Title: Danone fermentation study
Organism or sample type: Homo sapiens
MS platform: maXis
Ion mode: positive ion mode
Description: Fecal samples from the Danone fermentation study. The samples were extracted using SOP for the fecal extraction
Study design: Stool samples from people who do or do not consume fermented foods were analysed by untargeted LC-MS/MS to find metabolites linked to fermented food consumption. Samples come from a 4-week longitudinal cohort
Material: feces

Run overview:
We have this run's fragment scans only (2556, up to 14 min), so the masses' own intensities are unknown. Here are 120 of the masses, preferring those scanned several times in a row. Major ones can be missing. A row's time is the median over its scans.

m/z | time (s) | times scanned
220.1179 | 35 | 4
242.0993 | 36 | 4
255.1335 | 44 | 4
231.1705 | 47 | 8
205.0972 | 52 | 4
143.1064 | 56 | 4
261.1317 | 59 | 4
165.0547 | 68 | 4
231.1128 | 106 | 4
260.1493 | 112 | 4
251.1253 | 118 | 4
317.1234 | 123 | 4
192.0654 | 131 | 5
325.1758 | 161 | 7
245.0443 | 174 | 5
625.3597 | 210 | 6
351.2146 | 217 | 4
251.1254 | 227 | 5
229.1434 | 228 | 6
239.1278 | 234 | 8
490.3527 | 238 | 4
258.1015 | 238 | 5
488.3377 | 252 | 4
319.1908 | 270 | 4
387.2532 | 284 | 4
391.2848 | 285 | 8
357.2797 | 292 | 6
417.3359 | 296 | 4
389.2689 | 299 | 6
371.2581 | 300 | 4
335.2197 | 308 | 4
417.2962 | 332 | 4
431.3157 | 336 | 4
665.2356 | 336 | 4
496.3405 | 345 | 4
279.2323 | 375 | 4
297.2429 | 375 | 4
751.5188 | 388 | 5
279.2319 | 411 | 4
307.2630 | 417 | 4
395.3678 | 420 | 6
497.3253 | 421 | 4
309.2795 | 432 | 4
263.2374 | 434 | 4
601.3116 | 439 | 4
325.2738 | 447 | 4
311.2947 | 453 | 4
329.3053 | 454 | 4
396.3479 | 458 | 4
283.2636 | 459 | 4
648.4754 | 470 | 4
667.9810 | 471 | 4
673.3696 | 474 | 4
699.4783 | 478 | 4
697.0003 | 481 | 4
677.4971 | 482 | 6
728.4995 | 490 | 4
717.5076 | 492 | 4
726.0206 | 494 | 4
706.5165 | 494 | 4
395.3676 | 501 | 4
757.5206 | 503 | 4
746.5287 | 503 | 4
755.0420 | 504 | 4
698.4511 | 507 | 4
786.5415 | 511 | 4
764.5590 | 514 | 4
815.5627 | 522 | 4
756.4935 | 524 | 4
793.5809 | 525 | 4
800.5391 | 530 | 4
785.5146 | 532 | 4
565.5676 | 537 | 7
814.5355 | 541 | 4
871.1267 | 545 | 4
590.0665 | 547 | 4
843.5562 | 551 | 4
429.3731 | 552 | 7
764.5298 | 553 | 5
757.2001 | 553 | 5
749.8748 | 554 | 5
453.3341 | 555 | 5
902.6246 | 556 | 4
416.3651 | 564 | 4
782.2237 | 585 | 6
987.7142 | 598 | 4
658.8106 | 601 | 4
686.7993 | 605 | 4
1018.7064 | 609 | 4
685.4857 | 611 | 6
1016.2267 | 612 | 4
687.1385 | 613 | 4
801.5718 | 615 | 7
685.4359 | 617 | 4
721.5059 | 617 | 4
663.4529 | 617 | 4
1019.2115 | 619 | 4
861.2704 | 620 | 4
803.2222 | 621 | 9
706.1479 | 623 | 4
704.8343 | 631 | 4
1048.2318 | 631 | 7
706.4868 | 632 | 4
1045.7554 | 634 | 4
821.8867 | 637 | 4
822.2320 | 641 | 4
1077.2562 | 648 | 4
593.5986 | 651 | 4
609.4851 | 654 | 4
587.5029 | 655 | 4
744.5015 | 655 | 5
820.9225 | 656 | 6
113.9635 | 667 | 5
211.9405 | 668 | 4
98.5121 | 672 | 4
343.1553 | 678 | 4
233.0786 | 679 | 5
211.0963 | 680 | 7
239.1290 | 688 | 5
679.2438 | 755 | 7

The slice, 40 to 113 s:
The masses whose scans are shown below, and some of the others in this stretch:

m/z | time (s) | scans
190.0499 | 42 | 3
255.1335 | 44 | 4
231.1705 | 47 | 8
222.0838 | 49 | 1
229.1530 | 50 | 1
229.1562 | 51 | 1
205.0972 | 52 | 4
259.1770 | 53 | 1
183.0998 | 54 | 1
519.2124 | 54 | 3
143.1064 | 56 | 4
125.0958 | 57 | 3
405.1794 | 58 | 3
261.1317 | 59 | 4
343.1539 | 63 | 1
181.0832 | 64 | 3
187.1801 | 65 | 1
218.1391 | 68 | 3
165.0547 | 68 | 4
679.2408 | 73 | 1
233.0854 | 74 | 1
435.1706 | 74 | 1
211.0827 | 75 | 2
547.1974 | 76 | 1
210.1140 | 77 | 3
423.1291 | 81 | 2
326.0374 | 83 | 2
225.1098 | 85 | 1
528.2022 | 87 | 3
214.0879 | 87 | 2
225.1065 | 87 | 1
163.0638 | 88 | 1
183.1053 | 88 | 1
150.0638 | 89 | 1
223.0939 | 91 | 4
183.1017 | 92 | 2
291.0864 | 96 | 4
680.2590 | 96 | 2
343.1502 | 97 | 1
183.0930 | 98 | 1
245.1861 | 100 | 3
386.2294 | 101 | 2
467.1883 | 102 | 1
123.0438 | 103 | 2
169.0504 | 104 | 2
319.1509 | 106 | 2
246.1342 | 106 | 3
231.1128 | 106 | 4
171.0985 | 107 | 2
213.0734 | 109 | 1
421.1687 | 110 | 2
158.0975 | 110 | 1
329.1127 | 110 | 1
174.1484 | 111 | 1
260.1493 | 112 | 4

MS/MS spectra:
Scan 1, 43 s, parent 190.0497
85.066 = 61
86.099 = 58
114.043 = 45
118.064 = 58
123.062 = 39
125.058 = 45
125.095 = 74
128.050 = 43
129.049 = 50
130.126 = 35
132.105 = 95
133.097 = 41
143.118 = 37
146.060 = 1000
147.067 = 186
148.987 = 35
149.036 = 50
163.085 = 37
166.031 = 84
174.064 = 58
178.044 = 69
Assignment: Likely formula C10H7NO3 ([M+H]+, ion C10H8NO3+). Estimated probability 0.93.
Peak assignments:
146.060: C9H8NO+
128.050: C9H6N+
118.064: C8H8N+

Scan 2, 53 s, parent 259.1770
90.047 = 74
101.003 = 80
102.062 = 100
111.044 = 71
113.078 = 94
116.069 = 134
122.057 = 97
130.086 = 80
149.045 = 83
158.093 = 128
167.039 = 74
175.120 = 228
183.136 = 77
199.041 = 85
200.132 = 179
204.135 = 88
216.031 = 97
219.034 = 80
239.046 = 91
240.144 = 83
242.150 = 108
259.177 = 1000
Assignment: Losses from the precursor: NH3 to 242.150. Fragments with one fitting formula: 130.086 C6H12NO2+.

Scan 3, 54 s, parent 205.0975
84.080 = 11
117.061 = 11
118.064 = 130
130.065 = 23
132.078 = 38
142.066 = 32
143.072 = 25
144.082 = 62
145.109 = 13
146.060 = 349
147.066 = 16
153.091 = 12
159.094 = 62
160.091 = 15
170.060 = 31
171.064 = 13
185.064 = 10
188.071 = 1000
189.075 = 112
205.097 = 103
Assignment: Neutral formula C11H12N2O2 ([M+H]+); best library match Tryptophan, SMILES NC(Cc1c[nH]c2ccccc12)C(=O)O. Alternative with the same formula: O=C(O)CNCc1c[nH]c2ccccc12.
Peak assignments:
205.097: C11H13N2O2+ precursor
188.071: C11H10NO2+
170.060: C11H8NO+
146.060: C9H8NO+
142.066: C10H8N+
130.065: C9H8N+
118.064: C8H8N+

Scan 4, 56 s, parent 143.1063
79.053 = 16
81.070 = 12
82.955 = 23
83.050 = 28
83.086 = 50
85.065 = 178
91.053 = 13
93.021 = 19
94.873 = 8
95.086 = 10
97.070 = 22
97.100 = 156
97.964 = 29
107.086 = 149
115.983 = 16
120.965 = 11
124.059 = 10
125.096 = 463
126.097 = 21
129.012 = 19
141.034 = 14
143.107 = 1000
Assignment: Composition C8H15O2+; not identified further. Estimated probability 1.00.
Peak assignments:
143.107: C8H15O2+ precursor
125.096: C8H13O+
107.086: C8H11+
97.100: C7H13+
85.065: C5H9O+
83.086: C6H11+
83.050: C5H7O+

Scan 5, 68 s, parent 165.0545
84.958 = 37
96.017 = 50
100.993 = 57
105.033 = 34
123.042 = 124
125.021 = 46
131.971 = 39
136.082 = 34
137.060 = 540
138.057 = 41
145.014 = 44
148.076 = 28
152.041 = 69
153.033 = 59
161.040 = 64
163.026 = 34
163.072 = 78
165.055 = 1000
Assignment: Composition C9H9O3+; not identified further. Estimated probability 0.99.
Peak assignments:
165.055: C9H9O3+ precursor
137.060: C8H9O2+
105.033: C7H5O+

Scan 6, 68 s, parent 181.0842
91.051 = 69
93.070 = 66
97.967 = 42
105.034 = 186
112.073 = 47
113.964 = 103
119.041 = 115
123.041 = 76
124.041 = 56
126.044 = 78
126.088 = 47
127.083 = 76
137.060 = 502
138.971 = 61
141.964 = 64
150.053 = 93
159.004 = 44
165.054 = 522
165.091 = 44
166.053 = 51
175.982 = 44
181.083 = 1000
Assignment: Tentative composition C8H14NaO3+. This ion alone may not settle the call.

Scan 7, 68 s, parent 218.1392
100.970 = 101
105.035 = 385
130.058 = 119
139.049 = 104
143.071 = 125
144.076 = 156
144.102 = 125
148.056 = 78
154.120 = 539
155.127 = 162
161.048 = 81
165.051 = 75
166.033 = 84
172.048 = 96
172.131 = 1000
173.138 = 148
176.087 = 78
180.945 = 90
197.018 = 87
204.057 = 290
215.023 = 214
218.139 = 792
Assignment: Tentative composition C10H20NO4+.

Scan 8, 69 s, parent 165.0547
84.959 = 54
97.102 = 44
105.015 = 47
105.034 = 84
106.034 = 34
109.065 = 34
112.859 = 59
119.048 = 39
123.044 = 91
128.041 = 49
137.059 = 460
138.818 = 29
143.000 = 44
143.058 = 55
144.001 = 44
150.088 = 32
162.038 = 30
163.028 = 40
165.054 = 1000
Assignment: Composition C9H9O3+; not identified further. Estimated probability 0.99.
Peak assignments:
165.054: C9H9O3+ precursor
137.059: C8H9O2+
123.044: C7H7O2+
109.065: C7H9O+
105.034: C7H5O+

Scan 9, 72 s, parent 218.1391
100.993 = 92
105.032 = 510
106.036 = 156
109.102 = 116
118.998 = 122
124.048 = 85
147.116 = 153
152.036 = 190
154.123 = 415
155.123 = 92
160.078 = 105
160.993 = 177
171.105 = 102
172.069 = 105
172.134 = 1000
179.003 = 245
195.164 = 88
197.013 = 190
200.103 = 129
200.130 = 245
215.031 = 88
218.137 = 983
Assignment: Composition C10H20NO4+; not identified further.

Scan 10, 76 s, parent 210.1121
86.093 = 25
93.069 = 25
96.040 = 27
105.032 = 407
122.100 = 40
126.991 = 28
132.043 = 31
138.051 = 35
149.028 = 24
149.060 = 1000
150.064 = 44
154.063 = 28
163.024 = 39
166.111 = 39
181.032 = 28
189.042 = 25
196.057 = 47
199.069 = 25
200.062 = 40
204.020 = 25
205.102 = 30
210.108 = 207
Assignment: Composition C11H16NO3+; not identified further. A better scan would help confirm this. Estimated probability 0.96.
Peak assignments:
149.060: C9H9O2+

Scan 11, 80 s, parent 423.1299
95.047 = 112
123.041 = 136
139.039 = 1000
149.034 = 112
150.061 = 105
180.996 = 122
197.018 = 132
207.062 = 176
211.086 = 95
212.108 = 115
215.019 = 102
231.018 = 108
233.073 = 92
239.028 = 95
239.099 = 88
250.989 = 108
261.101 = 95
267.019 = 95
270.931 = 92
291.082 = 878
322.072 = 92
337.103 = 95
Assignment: Tentatively Oc1ccc(C2Oc3cc(OC4OCC(O)C(O)C4O)cc(O)c3CC2O)cc1O or a related isomer (C20H22O10, [M+H]+). Some main peaks are unassigned, so the spectrum may be mixed.

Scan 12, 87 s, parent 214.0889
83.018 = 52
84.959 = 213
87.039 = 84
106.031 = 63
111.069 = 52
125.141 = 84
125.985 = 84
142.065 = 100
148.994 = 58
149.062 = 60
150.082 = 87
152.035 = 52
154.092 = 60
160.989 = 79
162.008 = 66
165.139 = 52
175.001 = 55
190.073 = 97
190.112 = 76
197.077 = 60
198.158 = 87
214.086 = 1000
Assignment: Unknown.

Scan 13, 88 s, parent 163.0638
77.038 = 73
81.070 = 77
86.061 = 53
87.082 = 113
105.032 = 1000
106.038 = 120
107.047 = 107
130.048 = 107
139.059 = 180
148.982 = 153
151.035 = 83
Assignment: Fragments with one fitting formula: 86.061 C4H8NO+, 81.070 C6H9+.

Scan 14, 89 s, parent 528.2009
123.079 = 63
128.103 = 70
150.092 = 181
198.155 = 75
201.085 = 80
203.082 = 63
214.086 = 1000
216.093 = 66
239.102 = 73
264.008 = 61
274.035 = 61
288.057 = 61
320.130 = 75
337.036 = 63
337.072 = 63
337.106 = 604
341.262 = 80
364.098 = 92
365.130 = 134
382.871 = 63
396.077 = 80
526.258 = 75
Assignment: Fragments with one fitting formula: 150.092 C9H12NO+.

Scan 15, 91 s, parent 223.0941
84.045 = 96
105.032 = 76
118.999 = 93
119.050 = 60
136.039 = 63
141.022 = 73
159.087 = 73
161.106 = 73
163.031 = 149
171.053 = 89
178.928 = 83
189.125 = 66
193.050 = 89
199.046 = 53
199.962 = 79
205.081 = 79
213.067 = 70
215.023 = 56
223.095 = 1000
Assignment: Tentative composition C10H16NaO4+. A better scan would help confirm this.

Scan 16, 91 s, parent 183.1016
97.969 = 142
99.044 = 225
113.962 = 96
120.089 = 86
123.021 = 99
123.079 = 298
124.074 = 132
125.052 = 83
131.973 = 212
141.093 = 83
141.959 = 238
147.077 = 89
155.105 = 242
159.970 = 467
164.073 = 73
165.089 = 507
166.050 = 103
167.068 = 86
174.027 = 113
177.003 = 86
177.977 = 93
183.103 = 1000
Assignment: Composition C10H15O3+; not identified further. A better scan would help confirm this.

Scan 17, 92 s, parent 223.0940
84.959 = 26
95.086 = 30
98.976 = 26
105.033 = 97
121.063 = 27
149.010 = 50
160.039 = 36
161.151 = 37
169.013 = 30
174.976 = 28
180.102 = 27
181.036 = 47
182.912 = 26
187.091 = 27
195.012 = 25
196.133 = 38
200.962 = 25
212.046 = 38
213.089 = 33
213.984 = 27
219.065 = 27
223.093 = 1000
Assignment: Tentative composition C10H16NaO4+. A better scan would help confirm this.

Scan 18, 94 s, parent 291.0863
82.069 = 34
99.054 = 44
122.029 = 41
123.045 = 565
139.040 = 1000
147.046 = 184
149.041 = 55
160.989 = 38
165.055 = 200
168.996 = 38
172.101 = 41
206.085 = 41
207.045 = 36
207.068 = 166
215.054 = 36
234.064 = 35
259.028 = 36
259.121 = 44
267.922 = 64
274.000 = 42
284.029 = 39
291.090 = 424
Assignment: Tentatively epicatechin, Oc1cc(O)c2c(c1)OC(c1ccc(O)c(O)c1)C(O)C2 (C15H14O6, [M+H]+). A better scan would help confirm this. Estimated probability 0.54.
Peak assignments:
165.055: C9H9O3+
139.040: C7H7O3+
Possible structures for C15H14O6 [M+H]+ (probability):
epicatechin, Oc1cc(O)c2c(c1)OC(c1ccc(O)c(O)c1)C(O)C2 0.54
2-(2,3-dihydroxyphenyl)-3,4-dihydro-2H-chromene-3,5,7-triol, Oc1cc(O)c2c(c1)OC(c1cccc(O)c1O)C(O)C2 0.06
3`,4,4`,5,7-Pentahydroxyflavan, Oc1cc(O)c2c(c1)OC(c1ccc(O)c(O)c1)CC2O 0.04
not listed 0.36

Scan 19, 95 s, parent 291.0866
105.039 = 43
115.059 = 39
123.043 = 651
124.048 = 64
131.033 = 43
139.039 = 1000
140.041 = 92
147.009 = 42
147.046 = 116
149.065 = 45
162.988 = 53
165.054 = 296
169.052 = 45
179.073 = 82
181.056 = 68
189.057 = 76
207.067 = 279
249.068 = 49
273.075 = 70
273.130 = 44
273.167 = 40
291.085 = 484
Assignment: Tentatively epicatechin, Oc1cc(O)c2c(c1)OC(c1ccc(O)c(O)c1)C(O)C2 or a related isomer (C15H14O6, [M+H]+). A better scan would help confirm this. Estimated probability 0.52.
Peak assignments:
291.085: C15H15O6+ precursor
273.075: C15H13O5+
165.054: C9H9O3+
139.039: C7H7O3+
131.033: C5H7O4+
123.043: C7H7O2+
Possible structures for C15H14O6 [M+H]+ (probability):
epicatechin, Oc1cc(O)c2c(c1)OC(c1ccc(O)c(O)c1)C(O)C2 0.28
Robinetinidol, Oc1ccc2c(c1)OC(c1cc(O)c(O)c(O)c1)C(O)C2 0.04
not listed 0.68

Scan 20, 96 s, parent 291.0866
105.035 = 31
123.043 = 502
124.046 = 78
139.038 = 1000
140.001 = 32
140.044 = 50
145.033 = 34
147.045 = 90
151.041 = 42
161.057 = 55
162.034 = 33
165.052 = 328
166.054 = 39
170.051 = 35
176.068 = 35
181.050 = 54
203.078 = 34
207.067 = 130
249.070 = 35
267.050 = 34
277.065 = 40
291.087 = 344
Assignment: Composition C15H15O6+; not identified further. A better scan would help confirm this. Estimated probability 0.98.
Peak assignments:
291.087: C15H15O6+ precursor
181.050: C9H9O4+
147.045: C9H7O2+
139.038: C7H7O3+
123.043: C7H7O2+
Possible structures for C15H14O6 [M+H]+ (probability):
epicatechin, Oc1cc(O)c2c(c1)OC(c1ccc(O)c(O)c1)C(O)C2 0.32
2-(2,3-dihydroxyphenyl)-3,4-dihydro-2H-chromene-3,5,7-triol, Oc1cc(O)c2c(c1)OC(c1cccc(O)c1O)C(O)C2 0.12
O=C1C=CC(C2Oc3cc(O)cc(O)c3CC2O)CC1=O 0.04
not listed 0.52

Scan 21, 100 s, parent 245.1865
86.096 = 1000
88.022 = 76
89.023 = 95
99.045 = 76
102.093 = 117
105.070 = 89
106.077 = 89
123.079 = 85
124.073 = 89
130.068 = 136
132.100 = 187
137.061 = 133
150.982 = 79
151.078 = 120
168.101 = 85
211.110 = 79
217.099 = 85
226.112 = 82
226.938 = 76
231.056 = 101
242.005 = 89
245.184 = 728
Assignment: Fragments with one fitting formula: 89.023 C3H5O3+, 86.096 C5H12N+. Possible markers: 86.096 (leucine or isoleucine immonium).

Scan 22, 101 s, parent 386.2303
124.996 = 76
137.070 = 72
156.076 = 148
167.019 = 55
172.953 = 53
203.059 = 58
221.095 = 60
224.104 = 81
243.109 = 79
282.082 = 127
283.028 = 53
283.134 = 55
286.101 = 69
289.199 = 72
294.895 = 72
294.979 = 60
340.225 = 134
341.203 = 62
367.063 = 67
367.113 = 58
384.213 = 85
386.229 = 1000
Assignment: Losses from the precursor: CH2O2 to 340.225. Fragments with one fitting formula: 156.076 C6H10N3O2+.

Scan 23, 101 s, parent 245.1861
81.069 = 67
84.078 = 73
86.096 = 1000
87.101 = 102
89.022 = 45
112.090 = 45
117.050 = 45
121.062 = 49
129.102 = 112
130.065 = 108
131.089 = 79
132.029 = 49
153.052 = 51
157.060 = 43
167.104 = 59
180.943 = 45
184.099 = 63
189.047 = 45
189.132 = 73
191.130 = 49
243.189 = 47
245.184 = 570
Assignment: Candidate ion formulas, none certain: C12H25N2O3+ 0.57. If right, neutral C12H24N2O3, [M+H]+. Assuming C12H25N2O3+: fragments: 130.065 C9H8N+, 129.102 C6H13N2O+, 86.096 C5H12N+.

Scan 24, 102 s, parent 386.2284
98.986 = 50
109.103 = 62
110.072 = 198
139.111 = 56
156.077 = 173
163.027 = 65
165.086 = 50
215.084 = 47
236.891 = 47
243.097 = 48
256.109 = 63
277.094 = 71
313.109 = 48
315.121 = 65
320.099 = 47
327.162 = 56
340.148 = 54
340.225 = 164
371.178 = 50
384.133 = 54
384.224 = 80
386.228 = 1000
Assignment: Fragments with one fitting formula: 156.077 C6H10N3O2+.

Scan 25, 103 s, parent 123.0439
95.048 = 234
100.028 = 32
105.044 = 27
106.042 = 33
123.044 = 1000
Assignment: Likely formula C7H6O2 ([M+H]+, ion C7H7O2+).

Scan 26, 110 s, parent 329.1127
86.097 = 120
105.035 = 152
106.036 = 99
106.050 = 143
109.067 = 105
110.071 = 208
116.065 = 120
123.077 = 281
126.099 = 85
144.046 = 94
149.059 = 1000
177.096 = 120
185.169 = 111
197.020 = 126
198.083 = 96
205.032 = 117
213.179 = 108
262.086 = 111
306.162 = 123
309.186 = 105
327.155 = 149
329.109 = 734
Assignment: Fragments with one fitting formula: 110.071 C5H8N3+, 106.050 C3H8NO3+, 86.097 C5H12N+. Possible markers: 110.071 (histidine immonium).

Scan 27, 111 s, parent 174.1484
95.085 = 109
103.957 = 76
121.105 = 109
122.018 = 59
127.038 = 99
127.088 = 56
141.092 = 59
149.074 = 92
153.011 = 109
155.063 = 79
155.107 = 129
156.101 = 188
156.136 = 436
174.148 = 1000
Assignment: Unassigned.

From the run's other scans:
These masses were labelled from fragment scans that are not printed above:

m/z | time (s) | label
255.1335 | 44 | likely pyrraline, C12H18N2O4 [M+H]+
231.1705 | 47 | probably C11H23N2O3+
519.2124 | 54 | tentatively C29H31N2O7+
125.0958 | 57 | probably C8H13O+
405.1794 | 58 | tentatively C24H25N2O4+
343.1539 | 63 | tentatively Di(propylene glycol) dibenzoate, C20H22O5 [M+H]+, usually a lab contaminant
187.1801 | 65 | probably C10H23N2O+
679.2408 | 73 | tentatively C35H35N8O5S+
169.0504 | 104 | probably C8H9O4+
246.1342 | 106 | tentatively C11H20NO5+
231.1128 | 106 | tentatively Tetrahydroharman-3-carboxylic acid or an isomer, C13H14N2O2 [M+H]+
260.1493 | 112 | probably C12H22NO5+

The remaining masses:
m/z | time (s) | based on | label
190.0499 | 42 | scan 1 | probably C10H7NO3 [M+H]+
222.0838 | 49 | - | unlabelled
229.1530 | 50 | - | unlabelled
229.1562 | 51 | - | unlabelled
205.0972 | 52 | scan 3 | putatively Tryptophan or an isomer, C11H12N2O2 [M+H]+
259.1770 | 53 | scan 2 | unlabelled
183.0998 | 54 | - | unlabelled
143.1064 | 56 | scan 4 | C8H15O2+
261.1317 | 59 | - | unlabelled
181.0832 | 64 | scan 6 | tentatively C8H14NaO3+
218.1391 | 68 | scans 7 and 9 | tentatively C10H20NO4+
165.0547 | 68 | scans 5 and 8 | C9H9O3+
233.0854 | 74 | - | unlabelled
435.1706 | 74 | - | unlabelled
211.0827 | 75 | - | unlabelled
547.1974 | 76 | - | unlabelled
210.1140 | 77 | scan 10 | probably C11H16NO3+
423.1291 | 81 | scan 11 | tentatively Oc1ccc(C2Oc3cc(OC4OCC(O)C(O)C4O)cc(O)c3CC2O)cc1O or an isomer, C20H22O10 [M+H]+ (the spectrum may be mixed)
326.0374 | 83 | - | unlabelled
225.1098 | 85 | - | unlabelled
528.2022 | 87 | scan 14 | unlabelled
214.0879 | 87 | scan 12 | unlabelled
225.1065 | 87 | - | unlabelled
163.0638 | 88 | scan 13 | unlabelled
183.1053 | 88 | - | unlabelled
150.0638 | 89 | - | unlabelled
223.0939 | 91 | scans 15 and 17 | tentatively C10H16NaO4+
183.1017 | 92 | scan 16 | probably C10H15O3+
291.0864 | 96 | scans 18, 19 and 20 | tentatively epicatechin, C15H14O6 [M+H]+
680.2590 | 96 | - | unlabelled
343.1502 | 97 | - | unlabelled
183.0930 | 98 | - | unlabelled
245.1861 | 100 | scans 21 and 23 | unlabelled
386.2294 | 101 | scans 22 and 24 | unlabelled
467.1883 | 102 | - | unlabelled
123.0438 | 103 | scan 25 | probably C7H6O2 [M+H]+
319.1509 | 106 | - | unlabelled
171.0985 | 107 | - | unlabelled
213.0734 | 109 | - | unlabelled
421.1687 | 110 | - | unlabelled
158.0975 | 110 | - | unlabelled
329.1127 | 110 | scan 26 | unlabelled
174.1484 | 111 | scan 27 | unlabelled